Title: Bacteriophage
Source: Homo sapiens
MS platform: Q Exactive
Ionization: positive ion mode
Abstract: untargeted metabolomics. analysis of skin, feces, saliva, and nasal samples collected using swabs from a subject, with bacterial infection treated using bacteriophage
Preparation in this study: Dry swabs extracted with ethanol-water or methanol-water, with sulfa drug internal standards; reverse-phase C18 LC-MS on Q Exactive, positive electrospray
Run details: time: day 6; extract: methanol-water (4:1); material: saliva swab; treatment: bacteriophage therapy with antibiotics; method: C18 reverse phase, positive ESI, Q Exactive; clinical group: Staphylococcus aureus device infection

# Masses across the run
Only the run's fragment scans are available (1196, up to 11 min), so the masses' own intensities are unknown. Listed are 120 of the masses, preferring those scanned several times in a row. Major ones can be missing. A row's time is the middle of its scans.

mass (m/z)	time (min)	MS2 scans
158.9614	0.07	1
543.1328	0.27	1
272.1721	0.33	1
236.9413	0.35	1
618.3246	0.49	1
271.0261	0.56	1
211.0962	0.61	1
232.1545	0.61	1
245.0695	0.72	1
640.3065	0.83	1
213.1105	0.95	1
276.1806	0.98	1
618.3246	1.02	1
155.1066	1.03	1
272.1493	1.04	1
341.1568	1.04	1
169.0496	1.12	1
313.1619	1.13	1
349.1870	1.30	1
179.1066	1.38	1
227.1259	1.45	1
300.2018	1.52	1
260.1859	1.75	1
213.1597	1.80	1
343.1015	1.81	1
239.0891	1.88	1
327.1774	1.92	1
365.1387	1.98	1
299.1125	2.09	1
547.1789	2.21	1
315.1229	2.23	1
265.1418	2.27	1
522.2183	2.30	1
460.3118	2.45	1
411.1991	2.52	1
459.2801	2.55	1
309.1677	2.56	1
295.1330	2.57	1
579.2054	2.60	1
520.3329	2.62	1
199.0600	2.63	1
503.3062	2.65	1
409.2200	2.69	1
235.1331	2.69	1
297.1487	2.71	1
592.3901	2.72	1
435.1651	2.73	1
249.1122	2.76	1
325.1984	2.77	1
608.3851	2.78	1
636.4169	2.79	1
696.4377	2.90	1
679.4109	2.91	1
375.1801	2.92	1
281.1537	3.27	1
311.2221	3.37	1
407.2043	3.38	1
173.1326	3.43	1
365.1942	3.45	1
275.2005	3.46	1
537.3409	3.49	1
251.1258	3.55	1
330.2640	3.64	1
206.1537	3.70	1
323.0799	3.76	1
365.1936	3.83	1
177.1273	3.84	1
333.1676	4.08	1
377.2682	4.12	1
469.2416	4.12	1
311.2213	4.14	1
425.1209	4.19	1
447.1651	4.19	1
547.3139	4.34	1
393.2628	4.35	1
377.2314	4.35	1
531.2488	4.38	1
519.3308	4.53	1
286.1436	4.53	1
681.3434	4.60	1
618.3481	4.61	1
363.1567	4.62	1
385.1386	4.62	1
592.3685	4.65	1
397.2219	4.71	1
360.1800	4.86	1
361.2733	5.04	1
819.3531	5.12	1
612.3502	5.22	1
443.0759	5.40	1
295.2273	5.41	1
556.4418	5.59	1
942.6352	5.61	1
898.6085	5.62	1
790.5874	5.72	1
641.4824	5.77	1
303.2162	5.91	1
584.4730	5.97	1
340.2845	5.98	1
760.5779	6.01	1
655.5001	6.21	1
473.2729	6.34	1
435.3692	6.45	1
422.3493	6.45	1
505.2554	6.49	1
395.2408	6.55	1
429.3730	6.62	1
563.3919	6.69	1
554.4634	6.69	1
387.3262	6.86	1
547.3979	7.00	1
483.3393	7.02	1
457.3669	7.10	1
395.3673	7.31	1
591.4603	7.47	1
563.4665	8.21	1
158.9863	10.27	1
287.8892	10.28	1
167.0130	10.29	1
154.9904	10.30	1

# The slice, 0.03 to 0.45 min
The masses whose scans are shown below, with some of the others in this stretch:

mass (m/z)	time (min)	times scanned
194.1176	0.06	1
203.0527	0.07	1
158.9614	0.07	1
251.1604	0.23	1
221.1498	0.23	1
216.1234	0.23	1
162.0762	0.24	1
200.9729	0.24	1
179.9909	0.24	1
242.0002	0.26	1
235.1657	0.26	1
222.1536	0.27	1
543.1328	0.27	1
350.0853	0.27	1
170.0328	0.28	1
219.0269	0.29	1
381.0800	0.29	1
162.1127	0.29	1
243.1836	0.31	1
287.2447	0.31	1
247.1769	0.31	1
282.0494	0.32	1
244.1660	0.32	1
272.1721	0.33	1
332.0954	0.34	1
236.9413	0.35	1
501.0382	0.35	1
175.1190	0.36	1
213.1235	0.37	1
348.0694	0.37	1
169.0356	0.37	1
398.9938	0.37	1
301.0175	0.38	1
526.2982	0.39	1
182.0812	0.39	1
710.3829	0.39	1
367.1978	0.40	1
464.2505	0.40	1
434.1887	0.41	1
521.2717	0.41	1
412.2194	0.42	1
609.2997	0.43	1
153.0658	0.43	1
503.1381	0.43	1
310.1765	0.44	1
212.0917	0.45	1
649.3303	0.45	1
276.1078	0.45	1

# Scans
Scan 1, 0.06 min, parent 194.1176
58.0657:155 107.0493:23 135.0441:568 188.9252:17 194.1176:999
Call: Ion C11H16NO2+, likely [M]+ of C11H16NO2; structure open. Estimated probability 0.88.
Chance of each structure for C11H16NO2 [M]+: 0.51 (4-carboxyphenyl)methyl-trimethylazanium, C[N+](C)(C)Cc1ccc(C(=O)O)cc1 | 0.06 (3-carboxyphenyl)methyl-trimethylazanium, C[N+](C)(C)Cc1cccc(C(=O)O)c1 | 0.43 none of these
Peak assignments: m/z 194.1176 C11H16NO2+ precursor | m/z 135.0441 C8H7O2+ (loss of C3H9N) | m/z 107.0493 C7H7O+ (loss of C4H9NO) | m/z 58.0657 C3H8N+

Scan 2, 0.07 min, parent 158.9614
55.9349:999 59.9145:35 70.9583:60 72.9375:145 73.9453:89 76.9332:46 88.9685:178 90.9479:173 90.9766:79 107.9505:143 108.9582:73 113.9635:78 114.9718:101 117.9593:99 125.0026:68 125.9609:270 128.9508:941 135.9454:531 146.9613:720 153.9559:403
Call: Likely salt cluster ion. Estimated probability 0.80.

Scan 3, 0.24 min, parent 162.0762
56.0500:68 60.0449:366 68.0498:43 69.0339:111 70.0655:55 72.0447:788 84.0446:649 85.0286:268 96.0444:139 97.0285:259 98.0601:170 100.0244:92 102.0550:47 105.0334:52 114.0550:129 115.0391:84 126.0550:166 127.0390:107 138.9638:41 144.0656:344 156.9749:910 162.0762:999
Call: The ion is C6H12NO4+. Estimated probability 1.00. Class: Organooxygen compounds.
Peak assignments: m/z 162.0762 C6H12NO4+ precursor | m/z 144.0656 C6H10NO3+ (loss of H2O) | m/z 127.0390 C6H7O3+ (loss of H2O + NH3) | m/z 126.0550 C6H8NO2+ (loss of 2 H2O) | m/z 115.0391 C5H7O3+ (loss of CH5NO) | m/z 114.0550 C5H8NO2+ (loss of CH4O2) | m/z 102.0550 C4H8NO2+ (loss of C2H4O2) | m/z 98.0601 C5H8NO+ (loss of CH2O2 + H2O) | m/z 97.0285 C5H5O2+ | m/z 96.0444 C5H6NO+ | m/z 85.0286 C4H5O2+ (loss of C2H7NO2) | m/z 84.0446 C4H6NO+ (loss of C2H6O3) | m/z 72.0447 C3H6NO+ (loss of C3H6O3) | m/z 70.0655 C4H8N+ (loss of C2H4O4) | m/z 69.0339 C4H5O+ (loss of C2H7NO3) | m/z 68.0498 C4H6N+ (loss of C2H6O4) | m/z 60.0449 C2H6NO+ | m/z 56.0500 C3H6N+

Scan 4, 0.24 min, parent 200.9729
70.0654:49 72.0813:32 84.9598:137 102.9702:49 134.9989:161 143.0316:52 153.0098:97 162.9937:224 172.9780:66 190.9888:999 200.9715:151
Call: Probably not a sample metabolite as such: calcium adduct ion, CaC8H3NO3+. Estimated probability 0.93.

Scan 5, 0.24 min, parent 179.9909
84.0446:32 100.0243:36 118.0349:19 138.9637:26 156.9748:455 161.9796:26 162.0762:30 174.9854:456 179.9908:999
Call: Likely inorganic or metal-containing ion. Estimated probability 0.80.

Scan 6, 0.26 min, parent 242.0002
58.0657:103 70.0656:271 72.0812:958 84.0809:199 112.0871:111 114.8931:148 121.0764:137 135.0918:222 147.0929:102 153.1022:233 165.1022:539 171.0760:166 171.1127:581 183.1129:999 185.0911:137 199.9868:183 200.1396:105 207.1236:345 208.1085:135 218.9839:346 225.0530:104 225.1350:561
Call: Likely inorganic or metal-containing ion. A better scan would help confirm this. Estimated probability 0.72.

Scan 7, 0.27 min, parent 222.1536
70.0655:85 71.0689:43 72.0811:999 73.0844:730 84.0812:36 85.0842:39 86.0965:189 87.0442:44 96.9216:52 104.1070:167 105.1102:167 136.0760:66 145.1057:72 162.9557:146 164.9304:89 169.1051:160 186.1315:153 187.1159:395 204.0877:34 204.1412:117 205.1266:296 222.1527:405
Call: The ion is C9H21N2O4+. The selected precursor is its M+1 isotope peak.

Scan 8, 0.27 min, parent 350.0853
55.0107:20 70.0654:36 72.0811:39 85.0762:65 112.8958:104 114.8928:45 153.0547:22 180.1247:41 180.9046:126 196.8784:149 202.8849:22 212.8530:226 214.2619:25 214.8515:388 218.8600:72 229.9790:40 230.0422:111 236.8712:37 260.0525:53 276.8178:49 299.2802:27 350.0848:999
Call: Low-mass fragments fit 153.0547 C8H9O3+, 85.0762 C4H9N2+, 72.0811 C4H10N+, 70.0654 C4H8N+.

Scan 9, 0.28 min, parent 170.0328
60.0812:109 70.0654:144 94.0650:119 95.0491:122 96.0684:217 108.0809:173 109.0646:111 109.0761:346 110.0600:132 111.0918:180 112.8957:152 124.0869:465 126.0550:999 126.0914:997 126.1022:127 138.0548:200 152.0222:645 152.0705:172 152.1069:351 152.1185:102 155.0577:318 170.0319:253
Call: Losses from the precursor: H2O to 152.0222.

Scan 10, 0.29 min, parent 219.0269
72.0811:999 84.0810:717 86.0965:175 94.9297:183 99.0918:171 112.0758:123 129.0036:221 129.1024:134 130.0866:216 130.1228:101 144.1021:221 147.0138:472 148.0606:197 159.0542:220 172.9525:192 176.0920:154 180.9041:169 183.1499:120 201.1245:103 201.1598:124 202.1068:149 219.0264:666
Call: Not annotated.

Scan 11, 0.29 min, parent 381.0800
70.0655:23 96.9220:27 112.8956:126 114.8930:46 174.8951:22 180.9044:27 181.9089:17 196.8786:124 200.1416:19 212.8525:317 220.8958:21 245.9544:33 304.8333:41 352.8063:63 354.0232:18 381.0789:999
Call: Likely inorganic or metal-containing ion. Estimated probability 0.80.

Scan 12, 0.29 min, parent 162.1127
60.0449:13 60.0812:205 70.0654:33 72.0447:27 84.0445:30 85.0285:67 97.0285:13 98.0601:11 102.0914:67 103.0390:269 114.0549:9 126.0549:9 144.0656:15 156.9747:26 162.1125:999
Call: The ion is C7H16NO3+. Estimated probability 1.00.
Peak assignments: m/z 162.1125 C7H16NO3+ precursor | m/z 103.0390 C4H7O3+ (loss of C3H9N) | m/z 102.0914 C5H12NO+ (loss of C2H4O2) | m/z 98.0601 C5H8NO+ | m/z 85.0285 C4H5O2+ | m/z 84.0445 C4H6NO+ | m/z 72.0447 C3H6NO+ (loss of C4H10O2) | m/z 70.0654 C4H8N+ (loss of C3H8O3) | m/z 60.0812 C3H10N+ | m/z 60.0449 C2H6NO+

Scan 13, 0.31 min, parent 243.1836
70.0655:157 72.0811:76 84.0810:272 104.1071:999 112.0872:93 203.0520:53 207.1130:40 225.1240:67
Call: Low-mass fragments fit 112.0872 C5H10N3+, 104.1071 C5H14NO+, 84.0810 C5H10N+, 72.0811 C4H10N+, 70.0655 C4H8N+.

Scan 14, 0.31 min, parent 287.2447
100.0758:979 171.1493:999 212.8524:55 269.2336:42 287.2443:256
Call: [M+H]+ of C14H30N4O2, probably N1,N12-Diacetylspermine, CC(=O)NCCCNCCCCNCCCNC(C)=O. Estimated probability 0.73. Class: Carboximidic acids and derivatives.
Chance of each structure for C14H30N4O2 [M+H]+: 0.73 N1,N12-Diacetylspermine, CC(=O)NCCCNCCCCNCCCNC(C)=O | 0.27 none of these
Peak assignments: m/z 287.2443 C14H31N4O2+ precursor | m/z 269.2336 C14H29N4O+ (loss of H2O) | m/z 171.1493 C9H19N2O+ (piece *CCCCNCCCNC(C)=O) | m/z 100.0758 C5H10NO+ (piece *CCCNC(C)=O)

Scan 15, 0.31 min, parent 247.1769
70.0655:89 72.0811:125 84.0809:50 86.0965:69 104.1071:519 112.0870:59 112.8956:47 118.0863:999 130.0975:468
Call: Low-mass fragments fit 130.0975 C5H12N3O+, 118.0863 C5H12NO2+, 112.0870 C5H10N3+, 104.1071 C5H14NO+, 86.0965 C5H12N+, 84.0809 C5H10N+, 72.0811 C4H10N+, 70.0655 C4H8N+. Tentative formulas, best first: C10H23N4O3+, score 0.29.

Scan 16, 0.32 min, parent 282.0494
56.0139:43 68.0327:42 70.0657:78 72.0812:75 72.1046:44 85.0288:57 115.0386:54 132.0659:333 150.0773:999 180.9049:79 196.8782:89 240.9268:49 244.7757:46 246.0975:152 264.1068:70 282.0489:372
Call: Low-mass fragments fit 150.0773 C6H8N5+, 132.0659 C5H10NO3+, 115.0386 C5H7O3+, 85.0288 C4H5O2+, 72.0812 C4H10N+, 70.0657 C4H8N+.

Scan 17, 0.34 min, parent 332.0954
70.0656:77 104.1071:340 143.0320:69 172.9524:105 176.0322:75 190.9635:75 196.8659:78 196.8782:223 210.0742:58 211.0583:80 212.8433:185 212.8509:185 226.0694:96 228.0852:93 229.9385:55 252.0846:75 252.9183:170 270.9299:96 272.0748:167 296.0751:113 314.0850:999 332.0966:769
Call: [M+Na]+ of C11H19NO9; best candidate, uncertain: N-acetylneuraminate, CC(=O)NC1C(O)CC(O)(C(=O)O)OC1C(O)C(O)CO. Estimated probability 0.56.
Chance of each structure for C11H19NO9 [M+Na]+: 0.56 N-acetylneuraminate, CC(=O)NC1C(O)CC(O)(C(=O)O)OC1C(O)C(O)CO | 0.44 none of these
Peak assignments: m/z 332.0966 C11H19NNaO9+ precursor | m/z 314.0850 C11H17NNaO8+ (loss of H2O) | m/z 272.0748 C9H15NNaO7+ (loss of C2H4O2) | m/z 252.0846 C10H15NNaO5+ (loss of CH4O4) | m/z 228.0852 C8H15NNaO5+ | m/z 226.0694 C8H13NNaO5+ | m/z 211.0583 C8H12NaO5+ | m/z 210.0742 C8H13NNaO4+ | m/z 143.0320 C4H8NaO4+ | m/z 104.1071 C5H14NO+ | m/z 70.0656 C4H8N+

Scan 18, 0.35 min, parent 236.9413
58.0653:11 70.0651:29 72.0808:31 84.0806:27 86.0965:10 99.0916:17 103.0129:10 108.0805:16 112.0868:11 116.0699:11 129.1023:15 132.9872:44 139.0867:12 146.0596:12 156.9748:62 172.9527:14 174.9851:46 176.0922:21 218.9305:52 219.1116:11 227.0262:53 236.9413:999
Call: Likely inorganic or metal-containing ion. A better scan would help confirm this. Estimated probability 0.78.

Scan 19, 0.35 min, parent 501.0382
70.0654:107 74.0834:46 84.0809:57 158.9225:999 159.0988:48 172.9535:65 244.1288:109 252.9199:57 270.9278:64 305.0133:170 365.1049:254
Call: Low-mass fragments fit 84.0809 C5H10N+, 70.0654 C4H8N+.

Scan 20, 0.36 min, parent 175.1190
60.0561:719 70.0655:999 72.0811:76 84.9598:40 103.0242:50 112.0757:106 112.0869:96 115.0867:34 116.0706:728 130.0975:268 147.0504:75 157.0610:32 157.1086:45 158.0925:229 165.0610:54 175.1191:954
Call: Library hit: Arginine; C6H14N4O2; [M+H]+; N=C(N)NCCCC(N)C(=O)O. Belongs to Organic acids and derivatives > Carboxylic acids and derivatives.
Peak assignments: m/z 175.1191 C6H15N4O2+ precursor | m/z 158.0925 C6H12N3O2+ (loss of NH3) | m/z 157.1086 C6H13N4O+ (loss of H2O) | m/z 130.0975 C5H12N3O+ (loss of CH3NO) | m/z 116.0706 C5H10NO2+ (piece *CCCC(N)C(=O)O) | m/z 115.0867 C5H11N2O+ (loss of CH4N2O) | m/z 112.0869 C5H10N3+ (loss of CH5NO2) | m/z 72.0811 C4H10N+ | m/z 70.0655 C4H8N+

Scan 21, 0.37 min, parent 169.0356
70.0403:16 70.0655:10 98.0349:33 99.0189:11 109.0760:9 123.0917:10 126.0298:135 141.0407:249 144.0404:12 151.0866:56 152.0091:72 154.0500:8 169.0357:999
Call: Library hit: Uric acid; C5H4N4O3; [M+H]+; O=c1[nH]c(=O)c2[nH]c(=O)[nH]c2[nH]1. Belongs to Organoheterocyclic compounds > Imidazopyrimidines.
Peak assignments: m/z 169.0357 C5H5N4O3+ precursor | m/z 141.0407 C4H5N4O2+ (loss of CO) | m/z 126.0298 C4H4N3O2+ (loss of HNCO) | m/z 99.0189 C3H3N2O2+ (loss of C2H2N2O) | m/z 98.0349 C3H4N3O+ (loss of C2HNO2)

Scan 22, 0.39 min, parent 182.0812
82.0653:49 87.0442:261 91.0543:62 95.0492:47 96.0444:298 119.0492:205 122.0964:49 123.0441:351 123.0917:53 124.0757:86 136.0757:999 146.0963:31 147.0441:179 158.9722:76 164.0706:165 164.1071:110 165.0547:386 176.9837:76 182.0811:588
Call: Tentative: Tyrosine (C9H11NO3, [M+H]+), c1(O)ccc(CC(N)C(=O)O)cc1, or a close isomer. (Organic acids and derivatives / Carboxylic acids and derivatives).
Peak assignments: m/z 182.0811 C9H12NO3+ precursor | m/z 165.0547 C9H9O3+ (loss of NH3) | m/z 147.0441 C9H7O2+ (loss of H2O + NH3) | m/z 136.0757 C8H10NO+ (loss of CH2O2) | m/z 123.0441 C7H7O2+ (loss of C2H5NO) | m/z 119.0492 C8H7O+ (loss of CH5NO2) | m/z 95.0492 C6H7O+ (loss of C3H5NO2) | m/z 91.0543 C7H7+ (loss of C2H5NO3)

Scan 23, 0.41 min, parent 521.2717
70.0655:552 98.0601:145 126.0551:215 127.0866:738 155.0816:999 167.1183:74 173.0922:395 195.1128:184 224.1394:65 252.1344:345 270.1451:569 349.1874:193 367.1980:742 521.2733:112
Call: Ion C24H37N6O7+, likely [M+H]+ of C24H36N6O7; structure open. Estimated probability 1.00. Class: Polypeptides.
Chance of each structure for C24H36N6O7 [M+H]+: 0.19 NCC(=O)N1CCCC1C(=O)N1CCCC1C(=O)N1CCCC1C(=O)N1CCCC1C(=O)NCC(=O)O (in silico) | 0.11 O=C(NCC(=O)N1CCCC1C(=O)N1CCCC1C(=O)NCC(=O)N1CCCC1C(=O)O)C1CCCN1 | 0.70 none of these
Peak assignments: m/z 521.2733 C24H37N6O7+ precursor | m/z 367.1980 C17H27N4O5+ | m/z 349.1874 C17H25N4O4+ | m/z 270.1451 C12H20N3O4+ | m/z 252.1344 C12H18N3O3+ | m/z 224.1394 C11H18N3O2+ | m/z 195.1128 C10H15N2O2+ | m/z 173.0922 C7H13N2O3+ | m/z 167.1183 C9H15N2O+ | m/z 155.0816 C7H11N2O2+ | m/z 127.0866 C6H11N2O+ | m/z 126.0551 C6H8NO2+ | m/z 98.0601 C5H8NO+ | m/z 70.0655 C4H8N+

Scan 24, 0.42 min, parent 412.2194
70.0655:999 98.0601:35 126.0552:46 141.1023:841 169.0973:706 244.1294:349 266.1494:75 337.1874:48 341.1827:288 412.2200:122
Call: Ion C18H30N5O6+, likely [M+H]+ of C18H29N5O6; structure open. Estimated probability 1.00. Class: Polypeptides.
Chance of each structure for C18H29N5O6 [M+H]+: 0.18 CC(N)C(=O)N1CCCC1C(=O)N1CCCC1C(=O)NC(C)C(=O)NCC(=O)O (in silico) | 0.82 none of these
Peak assignments: m/z 412.2200 C18H30N5O6+ precursor | m/z 341.1827 C15H25N4O5+ (loss of C3H5NO) | m/z 337.1874 C16H25N4O4+ (loss of C2H5NO2) | m/z 266.1494 C13H20N3O3+ | m/z 244.1294 C10H18N3O4+ | m/z 169.0973 C8H13N2O2+ | m/z 141.1023 C7H13N2O+ | m/z 126.0552 C6H8NO2+ | m/z 70.0655 C4H8N+

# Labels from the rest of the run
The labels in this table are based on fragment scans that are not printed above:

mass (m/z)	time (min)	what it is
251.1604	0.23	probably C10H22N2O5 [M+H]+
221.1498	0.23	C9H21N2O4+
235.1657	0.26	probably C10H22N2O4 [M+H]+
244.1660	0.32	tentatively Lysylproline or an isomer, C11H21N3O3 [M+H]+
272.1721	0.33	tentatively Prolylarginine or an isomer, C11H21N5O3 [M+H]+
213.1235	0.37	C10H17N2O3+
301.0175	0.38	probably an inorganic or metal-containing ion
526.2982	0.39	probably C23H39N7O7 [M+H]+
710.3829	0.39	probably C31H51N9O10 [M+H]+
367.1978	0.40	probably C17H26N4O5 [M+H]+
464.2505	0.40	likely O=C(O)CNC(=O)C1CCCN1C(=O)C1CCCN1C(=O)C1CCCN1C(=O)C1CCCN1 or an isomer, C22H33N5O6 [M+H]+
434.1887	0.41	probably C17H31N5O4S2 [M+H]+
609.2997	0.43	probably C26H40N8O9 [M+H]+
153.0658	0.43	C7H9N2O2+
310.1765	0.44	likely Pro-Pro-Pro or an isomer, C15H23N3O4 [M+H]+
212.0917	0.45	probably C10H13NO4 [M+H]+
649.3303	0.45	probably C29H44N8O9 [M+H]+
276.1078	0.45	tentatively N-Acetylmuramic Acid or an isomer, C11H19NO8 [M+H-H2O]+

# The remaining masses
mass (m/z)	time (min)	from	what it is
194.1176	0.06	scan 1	probably C11H16NO2 [M]+
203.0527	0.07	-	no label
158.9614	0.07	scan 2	probably a salt cluster ion
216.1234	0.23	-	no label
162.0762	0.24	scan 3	C6H12NO4+
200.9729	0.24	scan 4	probably a calcium adduct ion
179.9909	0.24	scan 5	probably an inorganic or metal-containing ion
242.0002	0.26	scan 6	probably an inorganic or metal-containing ion
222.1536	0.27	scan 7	perhaps an isotope peak of C9H21N2O4+
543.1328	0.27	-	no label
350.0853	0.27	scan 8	no label
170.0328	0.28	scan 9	no label
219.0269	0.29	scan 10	no label
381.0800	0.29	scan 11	probably an inorganic or metal-containing ion
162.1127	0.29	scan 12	C7H16NO3+
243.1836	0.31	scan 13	no label
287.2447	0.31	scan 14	likely N1,N12-Diacetylspermine, C14H30N4O2 [M+H]+
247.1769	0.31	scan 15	no label
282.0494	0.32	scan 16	no label
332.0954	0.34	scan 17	tentatively N-acetylneuraminate, C11H19NO9 [M+Na]+
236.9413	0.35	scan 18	probably an inorganic or metal-containing ion
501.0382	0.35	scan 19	no label
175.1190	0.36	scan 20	putatively Arginine, C6H14N4O2 [M+H]+
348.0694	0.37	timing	probably [M+K]+ of the molecule that gives 332.0954 (tentatively N-acetylneuraminate)
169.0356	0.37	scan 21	putatively Uric acid, C5H4N4O3 [M+H]+
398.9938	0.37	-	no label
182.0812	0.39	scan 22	tentatively Tyrosine or an isomer, C9H11NO3 [M+H]+
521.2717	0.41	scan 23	probably C24H36N6O7 [M+H]+
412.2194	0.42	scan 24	probably C18H29N5O6 [M+H]+
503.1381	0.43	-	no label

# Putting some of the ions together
- At 0.34 min, 2 masses probably come from one molecule, tentatively N-acetylneuraminate (C11H19NO9): 332.0954 [M+Na]+ and 348.0694 [M+K]+.